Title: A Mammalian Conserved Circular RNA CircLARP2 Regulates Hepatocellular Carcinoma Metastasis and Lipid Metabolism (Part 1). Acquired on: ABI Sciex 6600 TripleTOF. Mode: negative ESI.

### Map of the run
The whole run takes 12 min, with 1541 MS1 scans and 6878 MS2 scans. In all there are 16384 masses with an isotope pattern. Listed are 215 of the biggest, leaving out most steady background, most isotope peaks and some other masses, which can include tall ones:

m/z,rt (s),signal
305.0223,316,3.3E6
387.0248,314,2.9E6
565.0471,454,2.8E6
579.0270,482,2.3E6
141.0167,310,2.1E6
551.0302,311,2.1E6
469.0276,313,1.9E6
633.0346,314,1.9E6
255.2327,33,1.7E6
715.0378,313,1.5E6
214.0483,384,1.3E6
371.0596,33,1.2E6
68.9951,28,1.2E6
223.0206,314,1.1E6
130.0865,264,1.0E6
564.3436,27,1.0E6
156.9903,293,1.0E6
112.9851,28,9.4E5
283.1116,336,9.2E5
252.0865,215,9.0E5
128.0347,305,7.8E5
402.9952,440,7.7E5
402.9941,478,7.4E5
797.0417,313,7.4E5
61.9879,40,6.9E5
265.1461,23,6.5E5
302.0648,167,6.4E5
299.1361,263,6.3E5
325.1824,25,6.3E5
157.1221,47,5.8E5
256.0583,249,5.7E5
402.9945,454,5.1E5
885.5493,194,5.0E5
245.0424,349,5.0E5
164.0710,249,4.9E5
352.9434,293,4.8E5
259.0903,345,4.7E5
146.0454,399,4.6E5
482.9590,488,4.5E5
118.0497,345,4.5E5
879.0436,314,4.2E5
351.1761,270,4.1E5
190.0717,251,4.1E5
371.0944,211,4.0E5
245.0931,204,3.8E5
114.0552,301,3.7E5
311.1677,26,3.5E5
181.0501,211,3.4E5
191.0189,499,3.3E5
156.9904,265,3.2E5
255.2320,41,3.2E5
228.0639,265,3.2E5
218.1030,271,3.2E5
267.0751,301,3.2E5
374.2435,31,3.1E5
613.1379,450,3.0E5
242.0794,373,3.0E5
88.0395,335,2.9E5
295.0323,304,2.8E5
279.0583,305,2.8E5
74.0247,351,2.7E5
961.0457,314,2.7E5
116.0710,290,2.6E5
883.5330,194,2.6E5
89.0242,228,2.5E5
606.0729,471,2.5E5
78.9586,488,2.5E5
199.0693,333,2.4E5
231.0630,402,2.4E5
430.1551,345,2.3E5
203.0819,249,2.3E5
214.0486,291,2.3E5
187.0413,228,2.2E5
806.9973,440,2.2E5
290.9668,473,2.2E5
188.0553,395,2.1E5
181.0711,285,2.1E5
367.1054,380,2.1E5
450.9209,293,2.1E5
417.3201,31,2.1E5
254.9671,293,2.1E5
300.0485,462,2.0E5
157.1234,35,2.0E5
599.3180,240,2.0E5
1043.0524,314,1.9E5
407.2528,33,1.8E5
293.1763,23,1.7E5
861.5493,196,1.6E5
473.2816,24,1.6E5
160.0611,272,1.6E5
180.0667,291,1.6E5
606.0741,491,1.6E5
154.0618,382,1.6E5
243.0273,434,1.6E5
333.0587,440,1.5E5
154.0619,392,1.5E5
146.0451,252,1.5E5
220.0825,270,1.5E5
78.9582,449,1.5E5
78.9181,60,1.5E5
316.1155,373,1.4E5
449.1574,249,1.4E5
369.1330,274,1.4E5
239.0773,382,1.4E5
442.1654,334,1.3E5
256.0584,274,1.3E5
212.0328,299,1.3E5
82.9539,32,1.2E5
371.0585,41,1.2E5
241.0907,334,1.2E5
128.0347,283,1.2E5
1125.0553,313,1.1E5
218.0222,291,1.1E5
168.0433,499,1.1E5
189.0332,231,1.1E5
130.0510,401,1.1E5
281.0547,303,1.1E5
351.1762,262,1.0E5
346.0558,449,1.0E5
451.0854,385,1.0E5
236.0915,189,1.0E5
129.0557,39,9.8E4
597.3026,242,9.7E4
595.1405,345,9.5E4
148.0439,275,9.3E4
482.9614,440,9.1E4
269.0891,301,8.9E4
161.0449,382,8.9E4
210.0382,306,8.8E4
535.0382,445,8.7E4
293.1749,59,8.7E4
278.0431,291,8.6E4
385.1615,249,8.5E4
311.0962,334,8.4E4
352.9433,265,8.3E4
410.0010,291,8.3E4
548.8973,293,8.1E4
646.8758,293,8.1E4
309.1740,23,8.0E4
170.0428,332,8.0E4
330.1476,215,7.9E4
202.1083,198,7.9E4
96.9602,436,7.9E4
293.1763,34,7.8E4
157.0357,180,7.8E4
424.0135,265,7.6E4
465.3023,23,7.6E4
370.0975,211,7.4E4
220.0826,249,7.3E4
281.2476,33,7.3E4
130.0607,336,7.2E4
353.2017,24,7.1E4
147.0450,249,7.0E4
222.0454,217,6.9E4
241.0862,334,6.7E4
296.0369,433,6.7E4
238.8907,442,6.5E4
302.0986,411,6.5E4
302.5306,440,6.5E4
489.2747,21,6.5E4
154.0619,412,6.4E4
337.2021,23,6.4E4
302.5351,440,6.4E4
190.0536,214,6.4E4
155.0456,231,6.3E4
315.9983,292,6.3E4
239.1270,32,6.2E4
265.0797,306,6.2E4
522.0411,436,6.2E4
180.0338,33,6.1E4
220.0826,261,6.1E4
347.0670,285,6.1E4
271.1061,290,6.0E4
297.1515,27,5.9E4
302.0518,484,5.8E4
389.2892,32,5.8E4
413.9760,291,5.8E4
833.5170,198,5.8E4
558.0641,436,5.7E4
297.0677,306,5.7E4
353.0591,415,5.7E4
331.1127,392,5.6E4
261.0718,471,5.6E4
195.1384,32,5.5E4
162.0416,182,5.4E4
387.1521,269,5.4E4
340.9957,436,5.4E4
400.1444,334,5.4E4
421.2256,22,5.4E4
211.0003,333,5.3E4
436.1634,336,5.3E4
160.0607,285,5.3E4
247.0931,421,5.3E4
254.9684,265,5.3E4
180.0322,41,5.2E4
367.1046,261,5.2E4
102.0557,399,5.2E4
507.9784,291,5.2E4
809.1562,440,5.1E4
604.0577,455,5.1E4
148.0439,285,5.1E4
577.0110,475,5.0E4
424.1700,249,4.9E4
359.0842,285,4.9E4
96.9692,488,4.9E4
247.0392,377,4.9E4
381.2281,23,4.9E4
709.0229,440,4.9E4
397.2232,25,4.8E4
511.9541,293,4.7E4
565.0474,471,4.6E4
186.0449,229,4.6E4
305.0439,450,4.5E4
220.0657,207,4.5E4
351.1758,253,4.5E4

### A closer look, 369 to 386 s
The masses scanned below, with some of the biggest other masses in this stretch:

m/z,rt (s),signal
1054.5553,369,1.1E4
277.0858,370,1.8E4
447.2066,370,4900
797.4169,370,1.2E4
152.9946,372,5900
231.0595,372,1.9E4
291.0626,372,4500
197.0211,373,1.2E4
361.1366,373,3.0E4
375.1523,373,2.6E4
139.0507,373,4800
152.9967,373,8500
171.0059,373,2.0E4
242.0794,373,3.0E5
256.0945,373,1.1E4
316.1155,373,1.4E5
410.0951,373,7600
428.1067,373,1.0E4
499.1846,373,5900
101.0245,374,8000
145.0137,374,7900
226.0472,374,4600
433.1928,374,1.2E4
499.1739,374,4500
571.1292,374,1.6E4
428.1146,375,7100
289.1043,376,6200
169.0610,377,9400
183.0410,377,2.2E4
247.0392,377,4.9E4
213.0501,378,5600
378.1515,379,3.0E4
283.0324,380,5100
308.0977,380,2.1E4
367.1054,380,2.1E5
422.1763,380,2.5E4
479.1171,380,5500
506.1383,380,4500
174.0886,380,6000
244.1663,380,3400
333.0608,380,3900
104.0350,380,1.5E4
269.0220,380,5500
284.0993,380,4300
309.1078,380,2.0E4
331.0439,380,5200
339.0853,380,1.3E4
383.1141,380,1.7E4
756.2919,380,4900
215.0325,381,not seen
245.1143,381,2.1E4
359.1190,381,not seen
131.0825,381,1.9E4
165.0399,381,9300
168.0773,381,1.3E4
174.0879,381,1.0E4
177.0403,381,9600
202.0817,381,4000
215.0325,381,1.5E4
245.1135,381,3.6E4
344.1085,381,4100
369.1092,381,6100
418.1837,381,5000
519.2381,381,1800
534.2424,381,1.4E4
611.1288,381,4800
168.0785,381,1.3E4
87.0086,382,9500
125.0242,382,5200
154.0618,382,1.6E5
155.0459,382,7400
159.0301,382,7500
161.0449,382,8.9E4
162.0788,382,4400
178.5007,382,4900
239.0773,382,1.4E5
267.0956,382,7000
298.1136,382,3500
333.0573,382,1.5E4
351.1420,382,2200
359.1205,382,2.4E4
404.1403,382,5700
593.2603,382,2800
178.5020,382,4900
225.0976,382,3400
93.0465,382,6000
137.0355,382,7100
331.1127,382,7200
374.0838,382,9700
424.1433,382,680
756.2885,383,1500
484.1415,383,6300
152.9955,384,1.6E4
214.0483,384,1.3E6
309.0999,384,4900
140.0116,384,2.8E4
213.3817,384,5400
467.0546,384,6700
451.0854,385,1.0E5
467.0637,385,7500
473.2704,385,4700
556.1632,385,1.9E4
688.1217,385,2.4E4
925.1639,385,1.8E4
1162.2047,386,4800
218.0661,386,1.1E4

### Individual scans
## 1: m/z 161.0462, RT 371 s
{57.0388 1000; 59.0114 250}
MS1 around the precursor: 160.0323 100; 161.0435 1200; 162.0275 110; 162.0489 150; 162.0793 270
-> Ion formula C6H9O5-; adduct and structure open. This scan alone may not settle the call. Some main peaks are unassigned, so the spectrum may be mixed.

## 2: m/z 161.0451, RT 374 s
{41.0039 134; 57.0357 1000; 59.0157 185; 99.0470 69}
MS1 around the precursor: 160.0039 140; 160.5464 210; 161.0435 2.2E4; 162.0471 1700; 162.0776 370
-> Ion formula C6H9O5-; adduct and structure open. Possibly formed in the source. Confidence 1.00.
Fragment ions:
- m/z 41.0039 C2HO-
- m/z 57.0357 C3H5O-

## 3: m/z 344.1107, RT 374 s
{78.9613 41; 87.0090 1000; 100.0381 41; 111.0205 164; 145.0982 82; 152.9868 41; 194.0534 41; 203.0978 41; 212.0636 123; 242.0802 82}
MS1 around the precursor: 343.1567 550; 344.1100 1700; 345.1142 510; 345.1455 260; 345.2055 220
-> Tentative composition C13H18N3O8-. This scan alone may not settle the call. Confidence 0.69.
Fragment ions:
- m/z 87.0090 C3H3O3-
- m/z 111.0205 C4H3N2O2-
- m/z 145.0982 C6H13N2O2-

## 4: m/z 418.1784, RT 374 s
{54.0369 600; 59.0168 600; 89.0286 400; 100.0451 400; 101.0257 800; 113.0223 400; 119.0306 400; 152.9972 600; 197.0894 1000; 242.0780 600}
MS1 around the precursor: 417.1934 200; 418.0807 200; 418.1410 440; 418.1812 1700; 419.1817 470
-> Formula: undetermined. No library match.

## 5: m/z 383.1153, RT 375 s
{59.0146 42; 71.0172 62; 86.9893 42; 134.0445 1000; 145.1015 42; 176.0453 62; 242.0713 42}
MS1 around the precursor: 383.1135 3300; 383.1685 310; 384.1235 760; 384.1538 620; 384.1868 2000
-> [M-H]- of C14H20N6O5S. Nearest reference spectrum S-adenosylhomocysteine, Nc1ncnc2c1ncn2C1OC(CSCCC(N)C(=O)O)C(O)C1O; the fit is partial, so an isomer is as likely. Compound class: Nucleosides, nucleotides, and analogues / 5-deoxyribonucleosides.

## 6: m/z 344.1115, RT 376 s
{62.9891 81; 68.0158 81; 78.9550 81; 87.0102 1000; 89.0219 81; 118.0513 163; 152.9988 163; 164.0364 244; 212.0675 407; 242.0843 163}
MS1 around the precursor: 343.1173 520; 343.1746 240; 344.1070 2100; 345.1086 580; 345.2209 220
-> Tentative composition C13H18N3O8-. This scan alone may not settle the call. Confidence 0.64.
Fragment ions:
- m/z 87.0102 C3H3O3-
- m/z 118.0513 C4H8NO3-
- m/z 164.0364 C8H6NO3-
- m/z 212.0675 C8H10N3O4-

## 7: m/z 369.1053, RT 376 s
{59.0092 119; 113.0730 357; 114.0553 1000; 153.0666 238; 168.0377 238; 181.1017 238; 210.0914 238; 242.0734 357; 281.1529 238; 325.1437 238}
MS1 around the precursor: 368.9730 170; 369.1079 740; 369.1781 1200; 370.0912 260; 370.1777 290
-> Tentative composition C12H16F3N4O6-. Another ion of the same compound would help confirm this. Confidence 0.71. The spectrum may be mixed.
Fragment ions:
- m/z 113.0730 C5H9N2O-
- m/z 114.0553 C5H8NO2-

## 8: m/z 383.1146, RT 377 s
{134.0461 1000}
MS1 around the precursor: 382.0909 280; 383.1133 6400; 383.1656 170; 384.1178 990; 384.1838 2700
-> Neutral formula C14H20N6O5S ([M-H]-); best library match S-adenosylhomocysteine, SMILES OC(=O)C(N)CCSCC1OC(n2cnc3c(N)ncnc32)C(O)C1O. A positional isomer or stereoisomer could give the same spectrum. Belongs to Nucleosides, nucleotides, and analogues / 5-deoxyribonucleosides.

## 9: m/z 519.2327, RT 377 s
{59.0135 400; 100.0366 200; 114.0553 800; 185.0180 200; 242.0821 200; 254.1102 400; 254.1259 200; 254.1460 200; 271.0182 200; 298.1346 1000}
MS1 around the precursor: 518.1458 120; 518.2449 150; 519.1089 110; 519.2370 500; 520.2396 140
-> Small ions: 59.0135 C2H3O2-. Tentative formulas, best first: C30H35N2O4S- 0.09. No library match.

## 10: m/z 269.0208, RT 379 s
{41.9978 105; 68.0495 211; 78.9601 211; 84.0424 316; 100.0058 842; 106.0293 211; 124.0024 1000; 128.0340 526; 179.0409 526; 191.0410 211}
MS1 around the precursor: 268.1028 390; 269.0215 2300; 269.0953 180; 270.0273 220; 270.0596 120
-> C8H10N2NaO5S-; most likely C8H12N2O5S as [M+Na-2H]-. No structure assigned. Confidence 0.92. Class: Carboxylic acids and derivatives. Another ion of the same compound would help confirm this.
Fragment ions:
- m/z 41.9978 CNO-
- m/z 84.0424 C2H7NNaO-
- m/z 106.0293 C6H4NO-

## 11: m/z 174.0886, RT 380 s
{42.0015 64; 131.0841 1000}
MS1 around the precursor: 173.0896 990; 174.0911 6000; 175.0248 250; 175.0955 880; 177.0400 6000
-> Tentative formulas, best first: C6H12N3O3- 0.25. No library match.

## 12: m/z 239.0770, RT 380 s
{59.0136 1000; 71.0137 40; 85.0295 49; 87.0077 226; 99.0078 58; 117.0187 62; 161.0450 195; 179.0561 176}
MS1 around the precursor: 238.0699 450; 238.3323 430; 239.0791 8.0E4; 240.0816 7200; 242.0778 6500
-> Likely myo-Inositol, OC1C(O)C(O)C(O)C(O)C1O or a close isomer (C6H12O6, [M+CH3COO]-). Confidence 0.71. Class: Organooxygen compounds.
Fragment ions:
- m/z 59.0136 C2H3O2-
- m/z 71.0137 C3H3O2-
- m/z 85.0295 C4H5O2-
- m/z 87.0077 C3H3O3-
- m/z 99.0078 C4H3O3-
- m/z 117.0187 C4H5O4-
- m/z 161.0450 C6H9O5- (C2H6O3 lost)
- m/z 179.0561 C6H11O6- (C2H4O2 lost)

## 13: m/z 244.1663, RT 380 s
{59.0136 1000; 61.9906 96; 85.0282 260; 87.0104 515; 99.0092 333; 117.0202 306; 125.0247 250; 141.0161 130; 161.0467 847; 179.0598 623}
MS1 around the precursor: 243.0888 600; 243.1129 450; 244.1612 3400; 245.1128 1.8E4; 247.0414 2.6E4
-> Tentative composition C11H22N3O3-. Confidence 0.51.
Fragment ions:
- m/z 59.0136 C2H3O2-
- m/z 99.0092 C4H3O3-
- m/z 125.0247 C6H5O3-

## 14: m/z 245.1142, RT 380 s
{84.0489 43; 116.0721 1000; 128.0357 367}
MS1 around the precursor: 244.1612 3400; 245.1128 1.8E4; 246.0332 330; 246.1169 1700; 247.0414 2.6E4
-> Ion formula C10H17N2O5-; adduct and structure open. Confidence 1.00. Class: Carboxylic acids and derivatives.
Fragment ions:
- m/z 116.0721 C5H10NO2-
- m/z 128.0357 C5H6NO3-

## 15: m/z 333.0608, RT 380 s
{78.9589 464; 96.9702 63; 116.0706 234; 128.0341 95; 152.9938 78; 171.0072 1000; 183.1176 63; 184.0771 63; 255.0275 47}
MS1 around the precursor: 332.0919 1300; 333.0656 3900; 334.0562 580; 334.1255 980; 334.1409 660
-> Precursor loses C6H10O5 to 171.0072. Small ions: 116.0706 C5H10NO2-. Tentative formulas, best first: C10H14N4O7P- 0.36. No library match.

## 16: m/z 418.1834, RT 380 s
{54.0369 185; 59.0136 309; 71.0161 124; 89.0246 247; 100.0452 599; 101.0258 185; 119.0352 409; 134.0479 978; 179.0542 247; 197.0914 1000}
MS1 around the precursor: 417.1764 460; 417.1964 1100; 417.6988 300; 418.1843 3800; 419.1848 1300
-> C17H28N3O9-; most likely C17H29N3O9 as [M-H]-. No structure assigned. This scan alone may not settle the call. Confidence 0.77.
Candidates for C17H29N3O9 [M-H]-, with the chance of each:
- CC(=O)NC1C(OC(C)C(N)C(=O)N2CCCC2C(=O)O)OC(CO)C(O)C1O (in silico), p=8%
- CC(=O)NC1C(OC(C)C(NC(=O)C2CCCN2)C(=O)O)OC(CO)C(O)C1O (in silico), p=5%
- not listed, p=87%
Fragment ions:
- m/z 59.0136 C2H3O2-
- m/z 89.0246 C3H5O3-
- m/z 101.0258 C4H5O3-
- m/z 119.0352 C4H7O4-
- m/z 197.0914 C9H13N2O3-

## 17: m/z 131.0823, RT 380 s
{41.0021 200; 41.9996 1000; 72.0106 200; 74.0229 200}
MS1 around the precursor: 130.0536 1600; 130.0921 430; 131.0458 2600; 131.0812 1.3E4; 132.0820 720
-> C5H11N2O2-; most likely C5H12N2O2 as [M-H]-. No structure assigned. Confidence 0.83. Class: Carboxylic acids and derivatives.
Candidates for C5H12N2O2 [M-H]-, with the chance of each:
- Ornithine, NCCCC(N)C(=O)O, p=21%
- 2-amino-3-(ethylamino)propanoic acid, CCNCC(N)C(=O)O, p=4%
- Hydroxyaminovaline, CC(C)C(N)C(=O)NO, p=4%
- 2,4-diaminopentanoic acid, CC(N)CC(N)C(=O)O, p=4%
- 2-(2-propan-2-ylhydrazinyl)acetic acid, CC(C)NNCC(=O)O, p=3%
- not listed, p=64%
Fragment ions:
- m/z 41.0021 C2HO- (C3H10N2O lost)
- m/z 41.9996 CNO- (C4H11NO lost)
- m/z 72.0106 C2H2NO2- (C3H9N lost)

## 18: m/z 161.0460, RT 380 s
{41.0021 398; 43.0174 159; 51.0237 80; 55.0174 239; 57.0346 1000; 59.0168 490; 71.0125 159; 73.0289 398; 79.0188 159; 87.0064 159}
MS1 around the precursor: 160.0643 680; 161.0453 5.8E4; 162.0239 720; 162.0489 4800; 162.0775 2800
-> Elutes with scan 12, and together they fit one molecule, C6H12O6, as [M+CH3COO]- there and [M-H-H2O]- here. The ion is then C6H9O5-.
Fragment ions:
- m/z 41.0021 C2HO-
- m/z 43.0174 C2H3O-
- m/z 51.0237 C4H3-
- m/z 55.0174 C3H3O-
- m/z 57.0346 C3H5O-
- m/z 71.0125 C3H3O2- (C3H6O3 lost)
- m/z 73.0289 C3H5O2- (C3H4O3 lost)
- m/z 79.0188 C5H3O-

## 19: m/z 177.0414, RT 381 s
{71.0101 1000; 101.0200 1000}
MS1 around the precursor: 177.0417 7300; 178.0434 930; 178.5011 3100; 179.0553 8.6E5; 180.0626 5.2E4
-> Tentative composition C6H9O6-. Another ion of the same compound would help confirm this. Some main peaks are unassigned, so the spectrum may be mixed.

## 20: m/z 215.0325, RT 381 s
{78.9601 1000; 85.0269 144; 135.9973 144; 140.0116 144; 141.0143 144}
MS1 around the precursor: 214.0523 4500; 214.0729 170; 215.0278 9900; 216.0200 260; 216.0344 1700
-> Tentative composition C5H12O7P-. Confidence 0.67.
Candidates for C5H13O7P [M-H]-, with the chance of each:
- 2,3-dihydroxypropyl 2-hydroxyethyl hydrogen phosphate, O=P(O)(OCCO)OCC(O)CO, p=9%
- [2-hydroxy-3-(2-hydroxyethoxy)propyl] dihydrogen phosphate, O=P(O)(O)OCC(O)COCCO, p=5%
- 2-C-Methylerythritol 4-phosphate, CC(O)(CO)C(O)COP(=O)(O)O, p=4%
- not listed, p=82%
Fragment ions:
- m/z 78.9601 O3P-

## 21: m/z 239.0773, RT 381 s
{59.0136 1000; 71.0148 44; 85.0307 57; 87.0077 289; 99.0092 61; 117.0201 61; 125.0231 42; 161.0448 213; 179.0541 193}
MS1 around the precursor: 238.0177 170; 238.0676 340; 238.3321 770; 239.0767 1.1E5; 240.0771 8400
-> Likely myo-Inositol, OC1C(O)C(O)C(O)C(O)C1O or a close isomer (C6H12O6, [M+CH3COO]-). Confidence 0.71. Class: Organooxygen compounds.
Fragment ions:
- m/z 59.0136 C2H3O2-
- m/z 71.0148 C3H3O2-
- m/z 85.0307 C4H5O2-
- m/z 87.0077 C3H3O3-
- m/z 99.0092 C4H3O3-
- m/z 117.0201 C4H5O4-
- m/z 125.0231 C6H5O3-
- m/z 161.0448 C6H9O5- (C2H6O3 lost)

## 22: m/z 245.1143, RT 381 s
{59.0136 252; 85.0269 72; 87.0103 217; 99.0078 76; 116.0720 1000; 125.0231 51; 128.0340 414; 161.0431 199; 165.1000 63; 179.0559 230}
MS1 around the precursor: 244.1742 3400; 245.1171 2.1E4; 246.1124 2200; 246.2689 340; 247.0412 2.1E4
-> Ion formula C10H17N2O5-; adduct and structure open. Confidence 1.00. Class: Carboxylic acids and derivatives.
Fragment ions:
- m/z 59.0136 C2H3O2-
- m/z 87.0103 C3H3O3-
- m/z 99.0078 C4H3O3-
- m/z 116.0720 C5H10NO2-
- m/z 125.0231 C6H5O3-
- m/z 128.0340 C5H6NO3-

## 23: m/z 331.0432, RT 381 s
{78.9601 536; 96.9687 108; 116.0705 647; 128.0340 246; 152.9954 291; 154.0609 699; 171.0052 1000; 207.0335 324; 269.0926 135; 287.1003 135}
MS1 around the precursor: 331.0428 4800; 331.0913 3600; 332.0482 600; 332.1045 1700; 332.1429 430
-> Small ions: 116.0705 C5H10NO2-. Tentative formulas, best first: C10H12N4O7P- 0.11. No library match.

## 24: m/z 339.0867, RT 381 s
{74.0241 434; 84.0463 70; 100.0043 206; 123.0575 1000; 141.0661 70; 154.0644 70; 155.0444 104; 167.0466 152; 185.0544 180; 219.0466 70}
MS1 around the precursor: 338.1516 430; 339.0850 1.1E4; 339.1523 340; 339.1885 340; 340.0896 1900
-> Small ions: 100.0043 C3H2NO3-, 84.0463 C4H6NO-, 74.0241 C2H4NO2-. Tentative formulas, best first: C11H19N2O8S- 0.12. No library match.

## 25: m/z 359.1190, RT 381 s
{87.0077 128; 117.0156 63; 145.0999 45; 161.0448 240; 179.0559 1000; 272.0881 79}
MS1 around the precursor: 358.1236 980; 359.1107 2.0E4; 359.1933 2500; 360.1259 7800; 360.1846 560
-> Ion formula C12H23O12-; adduct and structure open. Confidence 0.99. Class: Organooxygen compounds.
Fragment ions:
- m/z 87.0077 C3H3O3-
- m/z 161.0448 C6H9O5-
- m/z 179.0559 C6H11O6-

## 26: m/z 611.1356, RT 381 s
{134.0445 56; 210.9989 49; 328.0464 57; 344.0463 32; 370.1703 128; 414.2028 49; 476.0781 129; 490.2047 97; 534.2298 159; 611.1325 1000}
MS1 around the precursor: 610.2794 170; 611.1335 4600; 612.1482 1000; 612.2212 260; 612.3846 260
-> Tentative composition C20H24N10O11P-.

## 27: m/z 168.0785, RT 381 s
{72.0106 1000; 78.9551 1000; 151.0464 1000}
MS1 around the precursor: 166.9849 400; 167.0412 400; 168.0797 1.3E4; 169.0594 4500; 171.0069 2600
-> Ion formula C7H10N3O2-; adduct and structure open. This scan alone may not settle the call. Some main peaks are unassigned, so the spectrum may be mixed.

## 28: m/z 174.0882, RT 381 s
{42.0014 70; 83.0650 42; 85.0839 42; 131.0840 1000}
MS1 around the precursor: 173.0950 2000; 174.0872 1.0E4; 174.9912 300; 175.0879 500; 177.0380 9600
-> Tentative formulas, best first: C6H12N3O3- 0.25. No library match.

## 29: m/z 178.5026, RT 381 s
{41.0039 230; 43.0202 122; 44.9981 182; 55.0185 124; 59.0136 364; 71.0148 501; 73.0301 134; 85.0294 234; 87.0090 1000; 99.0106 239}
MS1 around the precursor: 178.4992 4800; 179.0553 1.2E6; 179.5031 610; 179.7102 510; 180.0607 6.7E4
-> Formula: undetermined. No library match.

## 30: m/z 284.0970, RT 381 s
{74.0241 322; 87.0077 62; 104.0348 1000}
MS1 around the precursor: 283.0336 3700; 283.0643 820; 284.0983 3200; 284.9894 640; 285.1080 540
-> C9H18NO9-; most likely C9H19NO9 as [M-H]-. No structure assigned. Confidence 0.83. Class: Carboxylic acids and derivatives.
Candidates, with the chance of each:
- NC(CO)C(=O)OC(O)C(O)C(O)C(O)C(O)CO as [M-H]- (in silico), p=16%
- NC(CO)C(=O)OCC(O)C(O)C(O)CO as [M+HCOO]-, p=7%
- not listed, p=77%
Fragment ions:
- m/z 74.0241 C2H4NO2-
- m/z 87.0077 C3H3O3-
- m/z 104.0348 C3H6NO3-

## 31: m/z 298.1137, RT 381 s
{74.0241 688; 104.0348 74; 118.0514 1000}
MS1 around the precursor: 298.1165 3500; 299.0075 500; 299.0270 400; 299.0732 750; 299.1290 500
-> Ion formula C10H20NO9-; adduct and structure open. This scan alone may not settle the call. Confidence 0.97.
Candidates for C9H19NO7 [M+HCOO]-, with the chance of each:
- CC(O)C(N)C(=O)OCC(O)C(O)C(O)CO (in silico), p=14%
- not listed, p=86%
Fragment ions:
- m/z 74.0241 C2H4NO2-
- m/z 104.0348 C3H6NO3-
- m/z 118.0514 C4H8NO3-

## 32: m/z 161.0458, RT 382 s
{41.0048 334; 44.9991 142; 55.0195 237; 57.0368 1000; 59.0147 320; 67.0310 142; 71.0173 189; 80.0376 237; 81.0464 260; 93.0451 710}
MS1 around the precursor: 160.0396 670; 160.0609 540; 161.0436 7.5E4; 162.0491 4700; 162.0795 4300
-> Elutes with scan 12, and together they fit one molecule, C6H12O6, as [M+CH3COO]- there and [M-H-H2O]- here. The ion is then C6H9O5-.

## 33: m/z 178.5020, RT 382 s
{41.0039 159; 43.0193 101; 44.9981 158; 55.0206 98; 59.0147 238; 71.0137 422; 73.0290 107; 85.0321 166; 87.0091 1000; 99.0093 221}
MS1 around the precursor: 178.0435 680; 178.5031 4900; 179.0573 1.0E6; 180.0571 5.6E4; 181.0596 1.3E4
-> Formula: undetermined. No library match. The spectrum may be mixed.

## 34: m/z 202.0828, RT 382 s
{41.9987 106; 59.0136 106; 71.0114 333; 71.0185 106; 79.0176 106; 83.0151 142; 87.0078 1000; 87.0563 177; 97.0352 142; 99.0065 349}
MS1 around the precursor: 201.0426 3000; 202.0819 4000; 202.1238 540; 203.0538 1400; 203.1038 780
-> C7H12N3O4-; most likely C7H13N3O4 as [M-H]-. No structure assigned. This scan alone may not settle the call. Confidence 0.79.
Candidates for C7H13N3O4 [M-H]-, with the chance of each:
- ala-asn, CC(N)C(=O)NC(CC(N)=O)C(=O)O, p=31%
- Ala-Gly-Gly, CC(N)C(=O)NCC(=O)NCC(=O)O, p=5%
- 4-amino-2-(3-aminopropanoylamino)-4-oxobutanoic acid, NCCC(=O)NC(CC(N)=O)C(=O)O, p=3%
- not listed, p=61%
Fragment ions:
- m/z 41.9987 CNO-
- m/z 59.0136 C2H3O2-
- m/z 83.0151 C4H3O2-
- m/z 87.0078 C3H3O3-
- m/z 87.0563 C3H7N2O-

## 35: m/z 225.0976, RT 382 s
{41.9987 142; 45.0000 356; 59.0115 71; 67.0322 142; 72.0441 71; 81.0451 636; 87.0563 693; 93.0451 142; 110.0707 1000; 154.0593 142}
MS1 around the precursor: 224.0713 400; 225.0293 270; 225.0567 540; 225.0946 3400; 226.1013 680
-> C9H13N4O3-; most likely C9H14N4O3 as [M-H]-. No structure assigned.

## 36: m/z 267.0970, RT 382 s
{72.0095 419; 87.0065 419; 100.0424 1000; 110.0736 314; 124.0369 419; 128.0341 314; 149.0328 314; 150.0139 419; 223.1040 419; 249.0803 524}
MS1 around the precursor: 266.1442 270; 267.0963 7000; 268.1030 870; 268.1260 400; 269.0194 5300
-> Ion formula C10H16N2NaO5-; adduct and structure open. Confidence 0.96. Class: Carboxylic acids and derivatives. Another ion of the same compound would help confirm this.
Fragment ions:
- m/z 72.0095 C2H2NO2-
- m/z 87.0065 CH4NaO3-
- m/z 124.0369 C4H7NNaO2-
- m/z 149.0328 C5H6N2NaO2-
- m/z 223.1040 C9H16N2NaO3- (CO2 lost)

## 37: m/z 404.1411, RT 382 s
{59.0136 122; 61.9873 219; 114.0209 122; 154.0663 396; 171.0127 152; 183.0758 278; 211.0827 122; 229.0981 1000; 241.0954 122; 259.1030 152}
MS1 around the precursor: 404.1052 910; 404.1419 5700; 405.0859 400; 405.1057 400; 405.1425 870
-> Small ions: 114.0209 C4H4NO3-, 59.0136 C2H3O2-. Formula: undetermined. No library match.

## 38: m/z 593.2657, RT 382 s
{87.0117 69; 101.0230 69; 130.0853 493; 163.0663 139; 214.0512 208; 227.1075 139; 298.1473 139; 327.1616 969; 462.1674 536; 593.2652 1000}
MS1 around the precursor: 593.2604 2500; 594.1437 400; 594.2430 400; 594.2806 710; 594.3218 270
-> Tentative formulas, best first: C28H41N4O8S- 0.24. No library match.

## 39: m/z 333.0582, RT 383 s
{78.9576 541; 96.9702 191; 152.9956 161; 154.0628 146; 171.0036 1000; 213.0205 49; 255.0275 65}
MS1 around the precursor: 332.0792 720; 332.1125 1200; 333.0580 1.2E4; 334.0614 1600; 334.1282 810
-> C9H18O11P-; most likely C9H19O11P as [M-H]-. No structure assigned. Confidence 0.92.
Candidates for C9H19O11P [M-H]-, with the chance of each:
- Glycerylphosphoinositol, O=P(O)(OCC(O)CO)OC1C(O)C(O)C(O)C(O)C1O, p=10%
- O=P(O)(OCC(O)CO)OC1OC(CO)C(O)C(O)C1O, p=3%
- not listed, p=87%
Fragment ions:
- m/z 78.9576 O3P-
- m/z 96.9702 H2O4P-
- m/z 152.9956 C3H6O5P-
- m/z 255.0275 C7H12O8P- (C2H6O3 lost)

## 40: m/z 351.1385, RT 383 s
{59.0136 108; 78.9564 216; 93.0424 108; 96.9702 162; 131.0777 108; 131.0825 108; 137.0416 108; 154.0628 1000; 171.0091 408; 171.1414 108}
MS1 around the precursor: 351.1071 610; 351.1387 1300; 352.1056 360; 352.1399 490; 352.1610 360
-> Small ions: 59.0136 C2H3O2-. Tentative formulas, best first: C17H23N2O4S- 0.14. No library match.

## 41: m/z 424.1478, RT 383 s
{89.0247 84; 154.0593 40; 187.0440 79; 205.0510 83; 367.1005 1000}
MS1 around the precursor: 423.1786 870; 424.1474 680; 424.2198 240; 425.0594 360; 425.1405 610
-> Formula: undetermined. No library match.

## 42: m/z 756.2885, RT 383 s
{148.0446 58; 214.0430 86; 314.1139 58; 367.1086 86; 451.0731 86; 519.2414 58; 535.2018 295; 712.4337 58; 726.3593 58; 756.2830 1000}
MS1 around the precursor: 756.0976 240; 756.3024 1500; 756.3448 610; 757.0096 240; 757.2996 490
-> Tentative formulas, best first: C38H46NO15- 0.41. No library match.

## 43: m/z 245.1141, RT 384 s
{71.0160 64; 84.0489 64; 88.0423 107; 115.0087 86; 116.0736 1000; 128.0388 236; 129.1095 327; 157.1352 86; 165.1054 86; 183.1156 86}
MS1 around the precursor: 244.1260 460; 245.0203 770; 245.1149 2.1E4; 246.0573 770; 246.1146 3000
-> Tentative composition C10H17N2O5-. Some main peaks are unassigned, so the spectrum may be mixed.

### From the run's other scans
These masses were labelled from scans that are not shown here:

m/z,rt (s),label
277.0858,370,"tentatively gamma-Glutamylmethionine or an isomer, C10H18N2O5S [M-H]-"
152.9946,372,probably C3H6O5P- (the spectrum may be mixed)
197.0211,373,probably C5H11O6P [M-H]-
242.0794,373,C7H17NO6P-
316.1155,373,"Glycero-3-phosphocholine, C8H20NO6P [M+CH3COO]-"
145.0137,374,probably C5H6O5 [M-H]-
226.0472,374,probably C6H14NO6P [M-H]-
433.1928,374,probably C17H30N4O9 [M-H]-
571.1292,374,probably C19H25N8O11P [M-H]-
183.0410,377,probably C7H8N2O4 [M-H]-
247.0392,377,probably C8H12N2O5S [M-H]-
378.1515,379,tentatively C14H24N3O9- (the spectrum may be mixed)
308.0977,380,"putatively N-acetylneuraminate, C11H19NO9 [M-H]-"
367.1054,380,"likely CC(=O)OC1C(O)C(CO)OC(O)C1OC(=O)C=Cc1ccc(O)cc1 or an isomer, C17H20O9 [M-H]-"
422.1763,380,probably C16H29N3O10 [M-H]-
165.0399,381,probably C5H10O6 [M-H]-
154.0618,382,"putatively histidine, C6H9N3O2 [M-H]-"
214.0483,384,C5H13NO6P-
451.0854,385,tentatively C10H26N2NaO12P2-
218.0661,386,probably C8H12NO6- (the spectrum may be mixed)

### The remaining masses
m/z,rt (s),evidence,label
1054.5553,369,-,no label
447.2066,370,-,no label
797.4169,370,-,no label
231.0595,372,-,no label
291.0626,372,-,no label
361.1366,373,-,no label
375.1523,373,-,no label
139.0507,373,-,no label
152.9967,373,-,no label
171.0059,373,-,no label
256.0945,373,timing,probably [M-H]- of the molecule that gives 316.1155 (Glycero-3-phosphocholine)
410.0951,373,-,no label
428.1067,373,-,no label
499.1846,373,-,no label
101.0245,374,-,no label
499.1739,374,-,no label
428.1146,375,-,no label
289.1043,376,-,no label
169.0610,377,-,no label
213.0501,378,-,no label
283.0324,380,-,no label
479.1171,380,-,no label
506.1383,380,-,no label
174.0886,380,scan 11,no label
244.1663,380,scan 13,tentatively C11H22N3O3-
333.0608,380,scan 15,no label
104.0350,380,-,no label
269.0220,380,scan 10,probably C8H12N2O5S [M+Na-2H]-
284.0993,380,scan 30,probably C9H19NO9 [M-H]-
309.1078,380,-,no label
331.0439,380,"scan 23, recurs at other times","no label (perhaps background, or a peak's tail)"
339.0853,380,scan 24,no label
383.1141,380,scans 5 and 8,"putatively S-adenosylhomocysteine, C14H20N6O5S [M-H]-"
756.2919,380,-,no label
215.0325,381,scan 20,"tentatively C5H12O7P- (not in the survey scan, so doubtful)"
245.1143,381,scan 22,C10H17N2O5-
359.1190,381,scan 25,"C12H23O12- (not in the survey scan, so doubtful)"
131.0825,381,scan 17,probably C5H12N2O2 [M-H]-
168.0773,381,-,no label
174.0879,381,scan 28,no label
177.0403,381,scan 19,tentatively C6H9O6- (the spectrum may be mixed)
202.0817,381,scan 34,probably C7H13N3O4 [M-H]-
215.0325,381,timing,probably [M+Cl]- of the molecule that gives 239.0773 (likely myo-Inositol or an isomer)
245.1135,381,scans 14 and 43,C10H17N2O5-
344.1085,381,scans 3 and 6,tentatively C13H18N3O8-
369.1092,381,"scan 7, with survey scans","probably an isotope peak of 367.1027, and not the ion that its scan alone suggests"
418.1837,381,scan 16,probably C17H29N3O9 [M-H]-
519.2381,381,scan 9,no label
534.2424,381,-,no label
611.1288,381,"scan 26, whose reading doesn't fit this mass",no label
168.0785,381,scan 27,probably C7H10N3O2- (the spectrum may be mixed)
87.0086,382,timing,probably an in-source fragment of the molecule that gives 239.0773 (likely myo-Inositol or an isomer)
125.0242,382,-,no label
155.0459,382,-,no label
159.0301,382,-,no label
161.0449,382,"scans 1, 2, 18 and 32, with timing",probably [M-H-H2O]- of the molecule that gives 239.0773 (likely myo-Inositol or an isomer)
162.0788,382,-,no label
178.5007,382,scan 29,no label
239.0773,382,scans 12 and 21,"likely myo-Inositol or an isomer, C6H12O6 [M+CH3COO]-"
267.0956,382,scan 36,probably C10H16N2NaO5-
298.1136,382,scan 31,probably C10H20NO9-
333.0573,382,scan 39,probably C9H19O11P [M-H]-
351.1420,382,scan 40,no label
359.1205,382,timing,probably [2M-H]- of the molecule that gives 239.0773 (likely myo-Inositol or an isomer)
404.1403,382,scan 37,no label
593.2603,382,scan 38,no label
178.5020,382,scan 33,no label
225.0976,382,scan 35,probably C9H14N4O3 [M-H]-
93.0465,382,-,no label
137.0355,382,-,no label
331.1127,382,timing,probably [2M+Na-2H]- of the molecule that gives 154.0618 (putatively histidine)
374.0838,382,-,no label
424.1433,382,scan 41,no label
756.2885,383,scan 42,no label
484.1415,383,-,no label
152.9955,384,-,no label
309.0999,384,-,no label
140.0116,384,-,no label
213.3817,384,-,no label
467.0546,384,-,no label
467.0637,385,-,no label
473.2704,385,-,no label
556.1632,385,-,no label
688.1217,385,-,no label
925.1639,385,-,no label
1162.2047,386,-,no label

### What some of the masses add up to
- At 373 s, 2 masses probably come from one molecule, Glycero-3-phosphocholine (C8H20NO6P): 316.1155 [M+CH3COO]- and 256.0945 [M-H]-.
- At 382 s, 5 masses probably come from one molecule, likely myo-Inositol or an isomer (C6H12O6): 239.0773 [M+CH3COO]-, 215.0325 [M+Cl]-, 161.0449 [M-H-H2O]-, 359.1205 [2M-H]- and 87.0086 fragment.
- At 382 s, 2 masses probably come from one molecule, putatively histidine (C6H9N3O2): 154.0618 [M-H]- and 331.1127 [2M+Na-2H]-.